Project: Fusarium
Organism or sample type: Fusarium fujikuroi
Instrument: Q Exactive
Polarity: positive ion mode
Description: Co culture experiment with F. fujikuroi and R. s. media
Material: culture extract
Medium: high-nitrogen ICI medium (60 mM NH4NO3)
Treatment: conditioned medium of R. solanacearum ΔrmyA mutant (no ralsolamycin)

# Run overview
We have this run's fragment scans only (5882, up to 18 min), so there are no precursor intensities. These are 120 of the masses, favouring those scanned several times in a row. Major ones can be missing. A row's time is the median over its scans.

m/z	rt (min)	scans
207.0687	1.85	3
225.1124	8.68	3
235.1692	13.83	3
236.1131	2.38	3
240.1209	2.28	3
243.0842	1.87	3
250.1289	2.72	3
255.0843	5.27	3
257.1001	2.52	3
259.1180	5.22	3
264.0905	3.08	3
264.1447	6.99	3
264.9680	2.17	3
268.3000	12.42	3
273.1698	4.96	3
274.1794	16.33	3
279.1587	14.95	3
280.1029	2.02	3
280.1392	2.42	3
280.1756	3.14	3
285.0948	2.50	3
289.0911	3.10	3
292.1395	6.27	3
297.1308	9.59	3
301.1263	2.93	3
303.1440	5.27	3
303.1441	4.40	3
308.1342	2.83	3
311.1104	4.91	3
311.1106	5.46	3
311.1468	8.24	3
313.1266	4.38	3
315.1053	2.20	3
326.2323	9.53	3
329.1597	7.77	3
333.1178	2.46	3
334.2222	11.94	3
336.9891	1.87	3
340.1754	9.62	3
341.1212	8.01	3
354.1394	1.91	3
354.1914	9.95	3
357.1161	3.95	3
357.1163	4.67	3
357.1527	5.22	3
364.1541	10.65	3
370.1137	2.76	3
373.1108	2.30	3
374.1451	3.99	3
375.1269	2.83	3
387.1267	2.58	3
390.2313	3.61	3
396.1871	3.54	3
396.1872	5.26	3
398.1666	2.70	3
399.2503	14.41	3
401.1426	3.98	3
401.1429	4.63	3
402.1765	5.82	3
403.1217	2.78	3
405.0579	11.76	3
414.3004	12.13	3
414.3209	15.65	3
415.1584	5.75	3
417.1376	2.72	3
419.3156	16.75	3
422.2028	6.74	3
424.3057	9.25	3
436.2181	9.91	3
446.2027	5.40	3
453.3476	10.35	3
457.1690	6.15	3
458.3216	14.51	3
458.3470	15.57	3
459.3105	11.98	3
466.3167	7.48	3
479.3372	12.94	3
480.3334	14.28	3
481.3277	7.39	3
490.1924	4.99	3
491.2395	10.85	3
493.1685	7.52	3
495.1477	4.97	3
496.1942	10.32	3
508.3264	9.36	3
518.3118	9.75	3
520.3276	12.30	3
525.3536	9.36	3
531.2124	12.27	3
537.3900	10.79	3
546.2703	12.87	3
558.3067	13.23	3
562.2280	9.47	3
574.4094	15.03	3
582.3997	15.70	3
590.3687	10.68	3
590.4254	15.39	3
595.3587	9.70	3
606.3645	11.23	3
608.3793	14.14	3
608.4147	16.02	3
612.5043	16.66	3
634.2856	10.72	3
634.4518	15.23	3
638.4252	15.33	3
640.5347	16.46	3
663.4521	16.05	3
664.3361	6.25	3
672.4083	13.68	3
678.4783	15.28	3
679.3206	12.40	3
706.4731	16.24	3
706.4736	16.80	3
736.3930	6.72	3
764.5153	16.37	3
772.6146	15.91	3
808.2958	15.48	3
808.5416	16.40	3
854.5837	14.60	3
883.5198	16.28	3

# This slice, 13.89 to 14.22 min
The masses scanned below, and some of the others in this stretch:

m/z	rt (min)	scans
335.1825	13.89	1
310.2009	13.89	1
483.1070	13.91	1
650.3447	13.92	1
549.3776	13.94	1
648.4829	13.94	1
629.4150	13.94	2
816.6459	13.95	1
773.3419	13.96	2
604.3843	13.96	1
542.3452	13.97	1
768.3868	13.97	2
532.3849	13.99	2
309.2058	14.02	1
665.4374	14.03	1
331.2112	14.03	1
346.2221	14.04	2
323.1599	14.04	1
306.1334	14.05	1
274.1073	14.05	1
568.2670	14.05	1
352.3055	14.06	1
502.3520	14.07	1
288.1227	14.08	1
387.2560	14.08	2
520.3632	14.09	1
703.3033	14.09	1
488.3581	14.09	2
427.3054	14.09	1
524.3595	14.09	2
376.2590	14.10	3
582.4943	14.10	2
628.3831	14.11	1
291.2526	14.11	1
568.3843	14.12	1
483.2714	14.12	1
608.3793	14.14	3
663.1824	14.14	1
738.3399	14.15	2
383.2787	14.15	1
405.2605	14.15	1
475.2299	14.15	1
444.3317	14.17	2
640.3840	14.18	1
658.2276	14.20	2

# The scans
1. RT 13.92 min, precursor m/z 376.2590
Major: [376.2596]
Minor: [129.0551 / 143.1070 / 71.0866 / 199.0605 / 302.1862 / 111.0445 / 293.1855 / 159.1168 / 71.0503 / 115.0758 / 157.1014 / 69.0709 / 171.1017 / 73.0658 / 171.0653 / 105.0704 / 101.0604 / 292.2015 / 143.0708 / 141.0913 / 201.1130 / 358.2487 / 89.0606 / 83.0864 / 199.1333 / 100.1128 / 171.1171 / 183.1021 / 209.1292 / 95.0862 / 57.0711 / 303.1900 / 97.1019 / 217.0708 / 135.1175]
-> Likely formula C21H33N3O3 ([M+H]+, ion C21H34N3O3+). Estimated probability 0.74.
Annotated peaks:
- 376.2596 = precursor
- 358.2487 = C21H32N3O2+ (H2O lost)
- 302.1862 = C17H24N3O2+ (C4H10O lost)
- 293.1855 = C16H25N2O3+ (C5H9N lost)
- 292.2015 = C16H26N3O2+ (C5H8O lost)
- 209.1292 = C11H17N2O2+ (C10H17NO lost)
- 199.1333 = C11H19O3+ (C10H15N3 lost)
- 183.1021 = C10H15O3+ (C11H19N3 lost)
- 171.1171 = C13H15+
- 171.1017 = C9H15O3+
- 171.0653 = C6H9N3O3+•
- 159.1168 = C12H15+
- 157.1014 = C12H13+
- 143.1070 = C8H15O2+
- 141.0913 = C8H13O2+
- 135.1175 = C10H15+
- 129.0551 = C6H9O3+
- 115.0758 = C6H11O2+
- 111.0445 = C6H7O2+
- 105.0704 = C8H9+
- 101.0604 = C5H9O2+
- 100.1128 = C6H14N+
- 97.1019 = C7H13+
- 95.0862 = C7H11+
- 83.0864 = C6H11+
- 73.0658 = C4H9O+
- 71.0866 = C5H11+
- 71.0503 = C4H7O+
- 69.0709 = C5H9+
- 57.0711 = C4H9+
Structure candidates for C21H33N3O3 [M+H]+, most likely first:
- 44% CC(C)(C)C(=O)Nc1cc(NC(=O)C(C)(C)C)cc(NC(=O)C(C)(C)C)c1
- 56% none of these

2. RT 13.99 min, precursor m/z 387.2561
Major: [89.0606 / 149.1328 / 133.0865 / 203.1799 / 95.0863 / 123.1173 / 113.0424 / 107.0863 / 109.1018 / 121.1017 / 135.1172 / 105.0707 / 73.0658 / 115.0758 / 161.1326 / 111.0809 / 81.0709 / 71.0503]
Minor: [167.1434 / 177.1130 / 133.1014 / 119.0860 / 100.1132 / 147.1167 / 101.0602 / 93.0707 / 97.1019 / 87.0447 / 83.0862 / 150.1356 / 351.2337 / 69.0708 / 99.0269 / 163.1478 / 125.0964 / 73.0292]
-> Small ions: 161.1326 C12H17+, 149.1328 C11H17+, 147.1167 C11H15+, 135.1172 C10H15+, 133.1014 C10H13+, 123.1173 C9H15+, 121.1017 C9H13+, 119.0860 C9H11+, 109.1018 C8H13+, 107.0863 C8H11+, 105.0707 C8H9+, 100.1132 C6H14N+, 97.1019 C7H13+, 95.0863 C7H11+, 93.0707 C7H9+, 89.0606 C4H9O2+, 87.0447 C4H7O2+, 83.0862 C6H11+, 81.0709 C6H9+, 73.0658 C4H9O+, 71.0503 C4H7O+, 69.0708 C5H9+. Possible markers: 89.0606 (polyethylene glycol unit). No formula scored well. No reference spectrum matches.

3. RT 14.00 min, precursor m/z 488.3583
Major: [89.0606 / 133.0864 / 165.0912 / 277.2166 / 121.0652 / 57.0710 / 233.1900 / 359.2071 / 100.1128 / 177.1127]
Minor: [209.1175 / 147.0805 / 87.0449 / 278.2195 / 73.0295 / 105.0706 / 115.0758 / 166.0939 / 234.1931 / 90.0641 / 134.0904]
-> [M+NH4]+ of C26H46O7, probably CC(C)(C)CC(C)(C)c1ccc(OCCOCCOCCOCCOCCOCCO)cc1. Estimated probability 0.76. Class: Benzene and substituted derivatives.
Annotated peaks:
- 359.2071 = C18H31O7+ (C8H19N lost)
- 233.1900 = C16H25O+
- 209.1175 = C12H17O3+
- 165.0912 = C10H13O2+
- 147.0805 = C10H11O+
- 121.0652 = C8H9O+
- 115.0758 = C6H11O2+
- 105.0706 = C8H9+
- 87.0449 = C4H7O2+
- 73.0295 = C3H5O2+
- 57.0710 = C4H9+
Structure candidates for C26H46O7 [M+NH4]+, most likely first:
- 76% CC(C)(C)CC(C)(C)c1ccc(OCCOCCOCCOCCOCCOCCO)cc1
- 24% none of these

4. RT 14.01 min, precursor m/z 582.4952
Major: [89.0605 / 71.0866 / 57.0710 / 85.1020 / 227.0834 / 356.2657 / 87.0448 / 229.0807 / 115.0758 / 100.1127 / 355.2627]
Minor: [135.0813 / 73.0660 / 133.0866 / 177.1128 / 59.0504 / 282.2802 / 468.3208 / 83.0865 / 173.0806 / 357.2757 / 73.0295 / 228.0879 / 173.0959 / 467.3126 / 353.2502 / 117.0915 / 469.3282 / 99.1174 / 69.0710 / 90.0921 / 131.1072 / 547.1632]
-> [M+NH4]+ of C31H64O8; a weak lead is CCCCCCCCCCCCCCCCCOCCOCCOCCOCCOCCOCCOCCO or something close to it. Estimated probability 0.51.
Annotated peaks:
- 282.2802 = C18H36NO+
- 173.0959 = C12H13O+
- 173.0806 = C8H13O4+
- 135.0813 = C9H11O+
- 131.1072 = C7H15O2+
- 117.0915 = C6H13O2+
- 115.0758 = C6H11O2+
- 99.1174 = C7H15+
- 87.0448 = C4H7O2+
- 85.1020 = C6H13+
- 83.0865 = C6H11+
- 73.0660 = C4H9O+
- 73.0295 = C3H5O2+
- 71.0866 = C5H11+
- 69.0710 = C5H9+
- 59.0504 = C3H7O+
- 57.0710 = C4H9+
Structure candidates for C31H64O8 [M+NH4]+, most likely first:
- 24% CCCCCCCCCCCCCCCCCOCCOCCOCCOCCOCCOCCOCCO
- 4% CCCCCCCCCCCCCCCOCC(C)OCC(C)OCCOCCOCCOCCOCCO
- 4% CCCCCCCCCCCCCCOCC(C)OCC(C)OCC(C)OCCOCCOCCOCCO
- 68% none of these

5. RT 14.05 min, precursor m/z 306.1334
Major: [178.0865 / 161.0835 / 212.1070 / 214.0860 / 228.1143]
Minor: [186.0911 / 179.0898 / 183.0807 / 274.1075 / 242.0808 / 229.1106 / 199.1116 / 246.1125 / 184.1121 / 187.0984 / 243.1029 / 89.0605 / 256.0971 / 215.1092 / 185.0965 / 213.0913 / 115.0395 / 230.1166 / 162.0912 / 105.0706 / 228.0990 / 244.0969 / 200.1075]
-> Likely formula C16H19NO5 ([M+H]+, ion C16H20NO5+). Estimated probability 0.90.
Annotated peaks:
- 274.1075 = C15H16NO4+ (CH4O lost)
- 256.0971 = C15H14NO3+
- 246.1125 = C14H16NO3+ (C2H4O2 lost)
- 244.0969 = C14H14NO3+ (C2H6O2 lost)
- 243.1029 = C15H15O3+ (CH5NO2 lost)
- 242.0808 = C14H12NO3+
- 228.1143 = C15H16O2+•
- 214.0860 = C13H12NO2+ (C3H8O3 lost)
- 213.0913 = C14H13O2+ (C2H7NO3 lost)
- 212.1070 = C14H14NO+ (C2H6O4 lost)
- 200.1075 = C13H14NO+ (C3H6O4 lost)
- 199.1116 = C14H15O+ (C2H5NO4 lost)
- 187.0984 = C9H15O4+ (C7H5NO lost)
- 186.0911 = C12H12NO+ (C4H8O4 lost)
- 185.0965 = C13H13O+ (C3H7NO4 lost)
- 184.1121 = C13H14N+ (C3H6O5 lost)
- 183.0807 = C13H11O+ (C3H9NO4 lost)
- 178.0865 = C10H12NO2+ (C6H8O3 lost)
- 162.0912 = C10H12NO+ (C6H8O4 lost)
- 161.0835 = C10H11NO+•
- 115.0395 = C5H7O3+ (C11H13NO2 lost)
- 105.0706 = C8H9+
- 89.0605 = C4H9O2+

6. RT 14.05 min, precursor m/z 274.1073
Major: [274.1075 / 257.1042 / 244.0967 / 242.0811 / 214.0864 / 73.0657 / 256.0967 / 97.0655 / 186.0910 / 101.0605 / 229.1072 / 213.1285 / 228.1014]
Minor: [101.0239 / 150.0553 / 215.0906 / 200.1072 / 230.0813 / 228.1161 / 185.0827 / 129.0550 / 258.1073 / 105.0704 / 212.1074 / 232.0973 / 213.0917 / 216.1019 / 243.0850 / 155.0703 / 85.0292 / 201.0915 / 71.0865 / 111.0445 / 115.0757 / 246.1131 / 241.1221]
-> Composition C15H16NO4+; not identified further. Estimated probability 0.99.
Annotated peaks:
- 274.1075 = precursor
- 257.1042 = C15H15NO3+•
- 256.0967 = C15H14NO3+ (H2O lost)
- 246.1131 = C14H16NO3+ (CO lost)
- 244.0967 = C14H14NO3+ (CH2O lost)
- 242.0811 = C14H12NO3+ (CH4O lost)
- 232.0973 = C13H14NO3+ (C2H2O lost)
- 230.0813 = C13H12NO3+ (C2H4O lost)
- 228.1014 = C14H14NO2+ (CH2O2 lost)
- 216.1019 = C13H14NO2+ (C2H2O2 lost)
- 214.0864 = C13H12NO2+ (C2H4O2 lost)
- 213.0917 = C14H13O2+ (CH3NO2 lost)
- 212.1074 = C14H14NO+ (CH2O3 lost)
- 201.0915 = C13H13O2+ (C2H3NO2 lost)
- 200.1072 = C13H14NO+ (C2H2O3 lost)
- 186.0910 = C12H12NO+ (C3H4O3 lost)
- 185.0827 = C9H13O4+ (C6H3N lost)
- 155.0703 = C8H11O3+ (C7H5NO lost)
- 150.0553 = C8H8NO2+ (C7H8O2 lost)
- 129.0550 = C6H9O3+ (C9H7NO lost)
- 115.0757 = C6H11O2+ (C9H5NO2 lost)
- 111.0445 = C6H7O2+ (C9H9NO2 lost)
- 105.0704 = C8H9+ (C7H7NO4 lost)
- 101.0605 = C5H9O2+ (C10H7NO2 lost)
- 101.0239 = C4H5O3+ (C11H11NO lost)
- 97.0655 = C6H9O+ (C9H7NO3 lost)
- 85.0292 = C4H5O2+ (C11H11NO2 lost)
- 73.0657 = C4H9O+
- 71.0865 = C5H11+

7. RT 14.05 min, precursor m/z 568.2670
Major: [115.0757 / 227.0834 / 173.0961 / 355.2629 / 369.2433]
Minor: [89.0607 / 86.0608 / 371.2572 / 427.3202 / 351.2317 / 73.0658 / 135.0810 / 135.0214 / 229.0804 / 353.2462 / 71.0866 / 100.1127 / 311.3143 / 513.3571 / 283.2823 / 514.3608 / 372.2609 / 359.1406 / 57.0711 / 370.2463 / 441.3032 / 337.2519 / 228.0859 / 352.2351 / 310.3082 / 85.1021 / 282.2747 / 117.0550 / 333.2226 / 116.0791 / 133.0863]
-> Small ions: 117.0550 C5H9O3+, 100.1127 C6H14N+, 89.0607 C4H9O2+, 86.0608 C4H8NO+, 85.1021 C6H13+, 73.0658 C4H9O+, 71.0866 C5H11+, 57.0711 C4H9+. No formula scored well. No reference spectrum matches.

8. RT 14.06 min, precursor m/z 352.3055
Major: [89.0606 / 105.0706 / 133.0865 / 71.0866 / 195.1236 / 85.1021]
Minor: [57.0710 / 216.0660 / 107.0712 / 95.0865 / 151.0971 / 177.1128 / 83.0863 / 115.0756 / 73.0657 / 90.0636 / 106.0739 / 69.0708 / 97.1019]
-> [M+NH4]+ of C18H38O5; a weak lead is 2-[2-[2-(2-decoxyethoxy)ethoxy]ethoxy]ethanol, CCCCCCCCCCOCCOCCOCCOCCO or something close to it. Estimated probability 0.55.
Annotated peaks:
- 195.1236 = C8H19O5+ (C10H23N lost)
- 151.0971 = C6H15O4+
- 115.0756 = C6H11O2+
- 107.0712 = C4H11O3+
- 105.0706 = C8H9+
- 97.1019 = C7H13+
- 95.0865 = C7H11+
- 85.1021 = C6H13+
- 83.0863 = C6H11+
- 73.0657 = C4H9O+
- 71.0866 = C5H11+
- 69.0708 = C5H9+
- 57.0710 = C4H9+

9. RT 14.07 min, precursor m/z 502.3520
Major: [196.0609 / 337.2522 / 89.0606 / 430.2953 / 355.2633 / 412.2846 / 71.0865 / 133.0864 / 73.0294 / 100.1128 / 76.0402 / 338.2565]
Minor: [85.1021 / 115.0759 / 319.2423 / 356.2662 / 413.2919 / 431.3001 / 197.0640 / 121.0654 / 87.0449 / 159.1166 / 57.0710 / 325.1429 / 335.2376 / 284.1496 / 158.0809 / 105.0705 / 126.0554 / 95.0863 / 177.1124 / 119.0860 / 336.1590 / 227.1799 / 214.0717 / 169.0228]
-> Best ion formula, uncertain: C30H48NO5+. A better scan would help confirm this. Estimated probability 0.84.
Annotated peaks:
- 430.2953 = C26H40NO4+ (C4H8O lost)
- 413.2919 = C26H39NO3+•
- 412.2846 = C26H38NO3+ (C4H10O2 lost)
- 355.2633 = C24H35O2+ (C6H13NO3 lost)
- 337.2522 = C24H33O+ (C6H15NO4 lost)
- 284.1496 = C14H22NO5+
- 227.1799 = C17H23+
- 214.0717 = C9H12NO5+
- 196.0609 = C9H10NO4+
- 159.1166 = C12H15+
- 158.0809 = C7H12NO3+
- 126.0554 = C6H8NO2+
- 121.0654 = C8H9O+
- 119.0860 = C9H11+
- 115.0759 = C6H11O2+
- 105.0705 = C8H9+
- 100.1128 = C6H14N+
- 95.0863 = C7H11+
- 87.0449 = C4H7O2+
- 85.1021 = C6H13+
- 76.0402 = C2H6NO2+
- 73.0294 = C3H5O2+
- 71.0865 = C5H11+
- 57.0710 = C4H9+

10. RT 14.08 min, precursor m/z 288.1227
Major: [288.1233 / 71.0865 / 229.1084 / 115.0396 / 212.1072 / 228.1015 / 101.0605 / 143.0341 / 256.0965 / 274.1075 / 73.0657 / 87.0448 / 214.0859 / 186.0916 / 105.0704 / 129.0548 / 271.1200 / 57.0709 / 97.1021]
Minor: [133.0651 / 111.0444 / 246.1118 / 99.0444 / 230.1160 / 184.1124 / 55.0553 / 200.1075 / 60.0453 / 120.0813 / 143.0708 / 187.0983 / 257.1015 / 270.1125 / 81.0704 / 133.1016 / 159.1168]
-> Elutes with scan 5, and the two masses fit one molecule, C16H19NO5, as [M+H]+ there and [M+H-H2O]+ here. The ion is then C16H18NO4+.
Annotated peaks:
- 288.1233 = precursor
- 274.1075 = C15H16NO4+ (CH2 lost)
- 271.1200 = C16H17NO3+•
- 270.1125 = C16H16NO3+ (H2O lost)
- 256.0965 = C15H14NO3+ (CH4O lost)
- 246.1118 = C14H16NO3+ (C2H2O lost)
- 228.1015 = C14H14NO2+ (C2H4O2 lost)
- 214.0859 = C13H12NO2+ (C3H6O2 lost)
- 212.1072 = C14H14NO+ (C2H4O3 lost)
- 200.1075 = C13H14NO+ (C3H4O3 lost)
- 186.0916 = C12H12NO+ (C4H6O3 lost)
- 184.1124 = C13H14N+ (C3H4O4 lost)
- 159.1168 = C12H15+ (C4H3NO4 lost)
- 143.0341 = C6H7O4+ (C10H11N lost)
- 133.1016 = C10H13+ (C6H5NO4 lost)
- 133.0651 = C9H9O+ (C7H9NO3 lost)
- 129.0548 = C6H9O3+ (C10H9NO lost)
- 120.0813 = C8H10N+ (C8H8O4 lost)
- 115.0396 = C5H7O3+ (C11H11NO lost)
- 111.0444 = C6H7O2+ (C10H11NO2 lost)
- 105.0704 = C8H9+ (C8H9NO4 lost)
- 101.0605 = C5H9O2+ (C11H9NO2 lost)
- 99.0444 = C5H7O2+ (C11H11NO2 lost)
- 97.1021 = C7H13+ (C9H5NO4 lost)
- 87.0448 = C4H7O2+
- 81.0704 = C6H9+
- 73.0657 = C4H9O+
- 71.0865 = C5H11+
- 60.0453 = C2H6NO+
- 57.0709 = C4H9+
- 55.0553 = C4H7+
Structure candidates, most likely first:
- 4% COC(=O)C1ON=C(c2c(C)cc(C)cc2C)C1C(=O)OC as [M+H-H2O]+
- 4% COC(=O)C12CC(C)=CC(Cc3nc(OC)ccc31)C2=O as [M+H]+
- 3% COC1C=CC2=CC(=O)N3CCC4=C(CC(=O)OC4)C23C1 as [M+H]+
- 89% none of these

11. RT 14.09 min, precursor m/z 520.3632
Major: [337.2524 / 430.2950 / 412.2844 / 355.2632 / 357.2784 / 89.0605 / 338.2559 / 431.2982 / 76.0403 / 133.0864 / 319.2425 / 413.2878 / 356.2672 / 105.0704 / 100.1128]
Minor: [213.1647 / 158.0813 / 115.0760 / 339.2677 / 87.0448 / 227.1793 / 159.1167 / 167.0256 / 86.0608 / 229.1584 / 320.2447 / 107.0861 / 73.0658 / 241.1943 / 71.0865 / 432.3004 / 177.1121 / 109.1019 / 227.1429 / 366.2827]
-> Best ion formula, uncertain: C30H50NO6+. Estimated probability 0.65.
Annotated peaks:
- 430.2950 = C26H40NO4+ (C4H10O2 lost)
- 412.2844 = C23H40O6+•
- 357.2784 = C24H37O2+ (C6H13NO4 lost)
- 355.2632 = C24H35O2+ (C6H15NO4 lost)
- 339.2677 = C24H35O+ (C6H15NO5 lost)
- 229.1584 = C16H21O+
- 227.1793 = C17H23+
- 227.1429 = C16H19O+
- 213.1647 = C16H21+
- 159.1167 = C12H15+
- 158.0813 = C7H12NO3+
- 115.0760 = C6H11O2+
- 109.1019 = C8H13+
- 107.0861 = C8H11+
- 105.0704 = C8H9+
- 100.1128 = C6H14N+
- 87.0448 = C4H7O2+
- 86.0608 = C4H8NO+
- 76.0403 = C2H6NO2+
- 73.0658 = C4H9O+
- 71.0865 = C5H11+

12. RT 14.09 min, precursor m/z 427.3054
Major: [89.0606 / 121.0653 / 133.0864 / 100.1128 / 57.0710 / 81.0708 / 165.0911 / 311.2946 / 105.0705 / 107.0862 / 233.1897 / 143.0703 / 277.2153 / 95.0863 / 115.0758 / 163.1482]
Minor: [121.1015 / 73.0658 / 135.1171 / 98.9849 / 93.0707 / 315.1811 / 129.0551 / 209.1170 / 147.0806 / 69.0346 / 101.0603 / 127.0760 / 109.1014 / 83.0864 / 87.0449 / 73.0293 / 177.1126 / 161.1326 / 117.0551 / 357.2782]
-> Likely formula C24H42O6 ([M+H]+, ion C24H43O6+). Estimated probability 0.92.
Annotated peaks:
- 315.1811 = C16H27O6+ (C8H16 lost)
- 311.2946 = C20H39O2+ (C4H4O4 lost)
- 233.1897 = C16H25O+ (C8H18O5 lost)
- 209.1170 = C12H17O3+
- 165.0911 = C10H13O2+
- 163.1482 = C12H19+
- 161.1326 = C12H17+
- 147.0806 = C10H11O+
- 135.1171 = C10H15+
- 129.0551 = C6H9O3+
- 127.0760 = C7H11O2+
- 121.1015 = C9H13+
- 121.0653 = C8H9O+
- 117.0551 = C5H9O3+
- 115.0758 = C6H11O2+
- 109.1014 = C8H13+
- 107.0862 = C8H11+
- 105.0705 = C8H9+
- 101.0603 = C5H9O2+
- 95.0863 = C7H11+
- 93.0707 = C7H9+
- 87.0449 = C4H7O2+
- 83.0864 = C6H11+
- 81.0708 = C6H9+
- 73.0658 = C4H9O+
- 73.0293 = C3H5O2+
- 69.0346 = C4H5O+
- 57.0710 = C4H9+
Structure candidates for C24H42O6 [M+H]+, most likely first:
- 43% CC(C)(C)CC(C)(C)c1ccc(OCCOCCOCCOCCOCCO)cc1
- 57% none of these

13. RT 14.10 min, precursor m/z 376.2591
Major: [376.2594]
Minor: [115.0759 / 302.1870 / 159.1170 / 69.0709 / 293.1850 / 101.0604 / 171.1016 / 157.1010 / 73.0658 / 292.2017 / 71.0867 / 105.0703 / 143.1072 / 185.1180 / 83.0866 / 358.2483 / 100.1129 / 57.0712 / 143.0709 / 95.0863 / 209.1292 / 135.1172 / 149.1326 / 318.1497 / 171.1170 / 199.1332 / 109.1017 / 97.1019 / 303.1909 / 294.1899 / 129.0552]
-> Likely formula C21H33N3O3 ([M+H]+, ion C21H34N3O3+). Estimated probability 0.81.
Annotated peaks:
- 376.2594 = precursor
- 358.2483 = C21H32N3O2+ (H2O lost)
- 302.1870 = C17H24N3O2+ (C4H10O lost)
- 292.2017 = C16H26N3O2+ (C5H8O lost)
- 209.1292 = C11H17N2O2+ (C10H17NO lost)
- 199.1332 = C11H19O3+ (C10H15N3 lost)
- 185.1180 = C10H17O3+ (C11H17N3 lost)
- 171.1170 = C13H15+
- 171.1016 = C9H15O3+
- 159.1170 = C12H15+
- 157.1010 = C12H13+
- 149.1326 = C11H17+
- 143.1072 = C8H15O2+
- 135.1172 = C10H15+
- 129.0552 = C6H9O3+
- 115.0759 = C6H11O2+
- 109.1017 = C8H13+
- 105.0703 = C8H9+
- 101.0604 = C5H9O2+
- 100.1129 = C6H14N+
- 97.1019 = C7H13+
- 95.0863 = C7H11+
- 83.0866 = C6H11+
- 73.0658 = C4H9O+
- 71.0867 = C5H11+
- 69.0709 = C5H9+
- 57.0712 = C4H9+
Structure candidates for C21H33N3O3 [M+H]+, most likely first:
- 14% CC(C)(C)C(=O)Nc1cc(NC(=O)C(C)(C)C)cc(NC(=O)C(C)(C)C)c1
- 86% none of these

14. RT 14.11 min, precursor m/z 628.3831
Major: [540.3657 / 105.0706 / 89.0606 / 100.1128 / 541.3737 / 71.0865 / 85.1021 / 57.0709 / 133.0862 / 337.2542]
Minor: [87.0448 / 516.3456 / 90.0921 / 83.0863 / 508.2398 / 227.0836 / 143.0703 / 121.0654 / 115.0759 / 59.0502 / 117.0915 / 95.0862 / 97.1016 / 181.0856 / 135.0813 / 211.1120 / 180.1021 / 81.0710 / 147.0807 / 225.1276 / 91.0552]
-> Small ions: 105.0706 C8H9+, 100.1128 C6H14N+, 97.1016 C7H13+, 95.0862 C7H11+, 90.0921 C4H12NO+, 89.0606 C4H9O2+, 87.0448 C4H7O2+, 85.1021 C6H13+, 83.0863 C6H11+, 71.0865 C5H11+, 59.0502 C3H7O+, 57.0709 C4H9+. Possible markers: 89.0606 (polyethylene glycol unit). Ranked ion formulas (unconfirmed): C36H54NO8+, score 0.16. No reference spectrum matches.

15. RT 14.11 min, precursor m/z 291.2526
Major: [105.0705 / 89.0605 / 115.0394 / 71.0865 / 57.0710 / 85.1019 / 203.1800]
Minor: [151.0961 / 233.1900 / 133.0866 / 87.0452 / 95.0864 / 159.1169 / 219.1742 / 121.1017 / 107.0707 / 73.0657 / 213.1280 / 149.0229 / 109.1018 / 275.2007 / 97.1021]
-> Likely formula C16H34O4 ([M+H]+, ion C16H35O4+). Estimated probability 0.88.
Annotated peaks:
- 203.1800 = C15H23+
- 151.0961 = C6H15O4+ (C10H20 lost)
- 121.1017 = C9H13+
- 109.1018 = C8H13+
- 107.0707 = C4H11O3+ (C12H24O lost)
- 105.0705 = C8H9+
- 97.1021 = C7H13+
- 95.0864 = C7H11+
- 87.0452 = C4H7O2+
- 85.1019 = C6H13+
- 73.0657 = C4H9O+
- 71.0865 = C5H11+
- 57.0710 = C4H9+
Structure candidates for C16H34O4 [M+H]+, most likely first:
- 30% 2-[2-(2-decoxyethoxy)ethoxy]ethanol, CCCCCCCCCCOCCOCCOCCO
- 5% 2-[2-[2-(3-methylnonoxy)ethoxy]ethoxy]ethanol, CCCCCCC(C)CCOCCOCCOCCO
- 4% 2-[2-[2-(7-methylnonoxy)ethoxy]ethoxy]ethanol, CCC(C)CCCCCCOCCOCCOCCO
- 61% none of these

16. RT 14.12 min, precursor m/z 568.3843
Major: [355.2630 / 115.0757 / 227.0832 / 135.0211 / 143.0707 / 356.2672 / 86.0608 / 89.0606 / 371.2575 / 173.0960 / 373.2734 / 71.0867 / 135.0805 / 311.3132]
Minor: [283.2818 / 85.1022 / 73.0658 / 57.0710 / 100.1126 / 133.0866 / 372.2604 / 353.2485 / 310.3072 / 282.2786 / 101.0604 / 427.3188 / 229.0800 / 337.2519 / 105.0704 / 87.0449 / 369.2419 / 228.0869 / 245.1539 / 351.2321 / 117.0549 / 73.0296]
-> Best ion formula, uncertain: C31H54NO8+. Estimated probability 0.84.
Annotated peaks:
- 373.2734 = C24H37O3+ (C7H17NO5 lost)
- 282.2786 = C18H36NO+
- 245.1539 = C16H21O2+
- 173.0960 = C12H13O+
- 135.0805 = C9H11O+
- 117.0549 = C5H9O3+
- 115.0757 = C6H11O2+
- 105.0704 = C8H9+
- 101.0604 = C5H9O2+
- 87.0449 = C4H7O2+
- 85.1022 = C6H13+
- 73.0658 = C4H9O+
- 73.0296 = C3H5O2+
- 71.0867 = C5H11+
- 57.0710 = C4H9+

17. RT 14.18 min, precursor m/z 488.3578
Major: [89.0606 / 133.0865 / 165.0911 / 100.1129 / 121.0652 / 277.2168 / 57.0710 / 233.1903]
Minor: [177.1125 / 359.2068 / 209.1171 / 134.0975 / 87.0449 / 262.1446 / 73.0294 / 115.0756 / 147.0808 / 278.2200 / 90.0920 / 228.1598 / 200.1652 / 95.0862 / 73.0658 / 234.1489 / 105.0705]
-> Composition C26H50NO7+; not identified further. Estimated probability 0.99.
Annotated peaks:
- 359.2068 = C18H31O7+ (C8H19N lost)
- 262.1446 = C15H20NO3+
- 234.1489 = C14H20NO2+
- 233.1903 = C16H25O+
- 228.1598 = C12H22NO3+
- 209.1171 = C12H17O3+
- 200.1652 = C11H22NO2+
- 165.0911 = C10H13O2+
- 147.0808 = C10H11O+
- 121.0652 = C8H9O+
- 115.0756 = C6H11O2+
- 105.0705 = C8H9+
- 95.0862 = C7H11+
- 87.0449 = C4H7O2+
- 73.0658 = C4H9O+
- 73.0294 = C3H5O2+
- 57.0710 = C4H9+

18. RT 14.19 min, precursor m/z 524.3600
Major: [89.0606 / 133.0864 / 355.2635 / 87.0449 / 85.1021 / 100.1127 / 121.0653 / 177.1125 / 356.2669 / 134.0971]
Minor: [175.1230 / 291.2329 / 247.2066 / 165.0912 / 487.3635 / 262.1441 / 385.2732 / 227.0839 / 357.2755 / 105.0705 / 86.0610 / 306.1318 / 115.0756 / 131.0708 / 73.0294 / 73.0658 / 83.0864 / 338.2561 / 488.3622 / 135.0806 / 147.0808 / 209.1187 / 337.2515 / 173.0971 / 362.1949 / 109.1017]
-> Small ions: 134.0971 C9H12N+, 105.0705 C8H9+, 100.1127 C6H14N+, 89.0606 C4H9O2+, 87.0449 C4H7O2+, 86.0610 C4H8NO+, 85.1021 C6H13+, 83.0864 C6H11+, 73.0658 C4H9O+, 73.0294 C3H5O2+. Possible markers: 89.0606 (polyethylene glycol unit). No formula scored well. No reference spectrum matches.

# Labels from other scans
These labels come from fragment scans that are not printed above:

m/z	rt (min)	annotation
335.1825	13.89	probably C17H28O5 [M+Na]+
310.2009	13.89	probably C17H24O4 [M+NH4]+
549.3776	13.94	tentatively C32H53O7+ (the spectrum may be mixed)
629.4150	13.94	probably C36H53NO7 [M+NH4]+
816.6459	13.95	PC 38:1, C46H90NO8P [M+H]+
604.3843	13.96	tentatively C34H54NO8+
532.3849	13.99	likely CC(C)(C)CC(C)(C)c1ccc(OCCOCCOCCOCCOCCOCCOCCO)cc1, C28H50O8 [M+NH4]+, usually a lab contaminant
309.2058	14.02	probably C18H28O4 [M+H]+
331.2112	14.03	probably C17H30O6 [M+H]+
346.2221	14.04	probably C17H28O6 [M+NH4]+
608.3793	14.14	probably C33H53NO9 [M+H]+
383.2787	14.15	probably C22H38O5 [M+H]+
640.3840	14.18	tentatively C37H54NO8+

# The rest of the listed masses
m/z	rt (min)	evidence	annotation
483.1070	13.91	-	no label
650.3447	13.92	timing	probably [M+K]+ of the molecule that gives 629.4150 (C36H53NO7)
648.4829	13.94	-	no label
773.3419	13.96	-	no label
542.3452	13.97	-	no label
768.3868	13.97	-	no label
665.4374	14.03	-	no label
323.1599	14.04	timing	probably [M+NH4]+ of the molecule that gives 306.1334 (C16H19NO5)
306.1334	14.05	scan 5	probably C16H19NO5 [M+H]+
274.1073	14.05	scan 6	C15H16NO4+
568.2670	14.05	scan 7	no label
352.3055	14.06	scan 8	tentatively 2-[2-[2-(2-decoxyethoxy)ethoxy]ethoxy]ethanol or an isomer, C18H38O5 [M+NH4]+, usually a lab contaminant
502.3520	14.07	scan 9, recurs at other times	tentatively C30H48NO5+ (perhaps background, or a peak's tail)
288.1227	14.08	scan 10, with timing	probably [M+H-H2O]+ of the molecule that gives 306.1334 (C16H19NO5)
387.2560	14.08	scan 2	no label
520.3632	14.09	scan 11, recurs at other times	tentatively C30H50NO6+ (perhaps background, or a peak's tail)
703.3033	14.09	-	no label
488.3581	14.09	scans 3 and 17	likely CC(C)(C)CC(C)(C)c1ccc(OCCOCCOCCOCCOCCOCCO)cc1, C26H46O7 [M+NH4]+, usually a lab contaminant
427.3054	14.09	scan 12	probably C24H42O6 [M+H]+
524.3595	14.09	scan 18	no label
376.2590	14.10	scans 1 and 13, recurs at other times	probably C21H33N3O3 [M+H]+ (perhaps background, or a peak's tail)
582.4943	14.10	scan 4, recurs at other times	tentatively CCCCCCCCCCCCCCCCCOCCOCCOCCOCCOCCOCCOCCO or an isomer, C31H64O8 [M+NH4]+, usually a lab contaminant (perhaps background, or a peak's tail)
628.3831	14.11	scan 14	no label
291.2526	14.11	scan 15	probably C16H34O4 [M+H]+
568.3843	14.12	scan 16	tentatively C31H54NO8+
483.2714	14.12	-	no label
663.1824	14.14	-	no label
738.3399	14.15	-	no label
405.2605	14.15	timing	probably [M+Na]+ of the molecule that gives 383.2787 (C22H38O5)
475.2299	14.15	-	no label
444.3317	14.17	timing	probably [M+NH4]+ of the molecule that gives 427.3054 (C24H42O6)
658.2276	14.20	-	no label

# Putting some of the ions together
- At 13.94 min, 2 masses probably come from one molecule, C36H53NO7: 629.4150 [M+NH4]+ and 650.3447 [M+K]+.
- At 14.05 min, 3 masses probably come from one molecule, C16H19NO5: 306.1334 [M+H]+, 323.1599 [M+NH4]+ and 288.1227 [M+H-H2O]+.
- At 14.09 min, 2 masses probably come from one molecule, C24H42O6: 427.3054 [M+H]+ and 444.3317 [M+NH4]+.
- At 14.15 min, 2 masses probably come from one molecule, C22H38O5: 383.2787 [M+H]+ and 405.2605 [M+Na]+.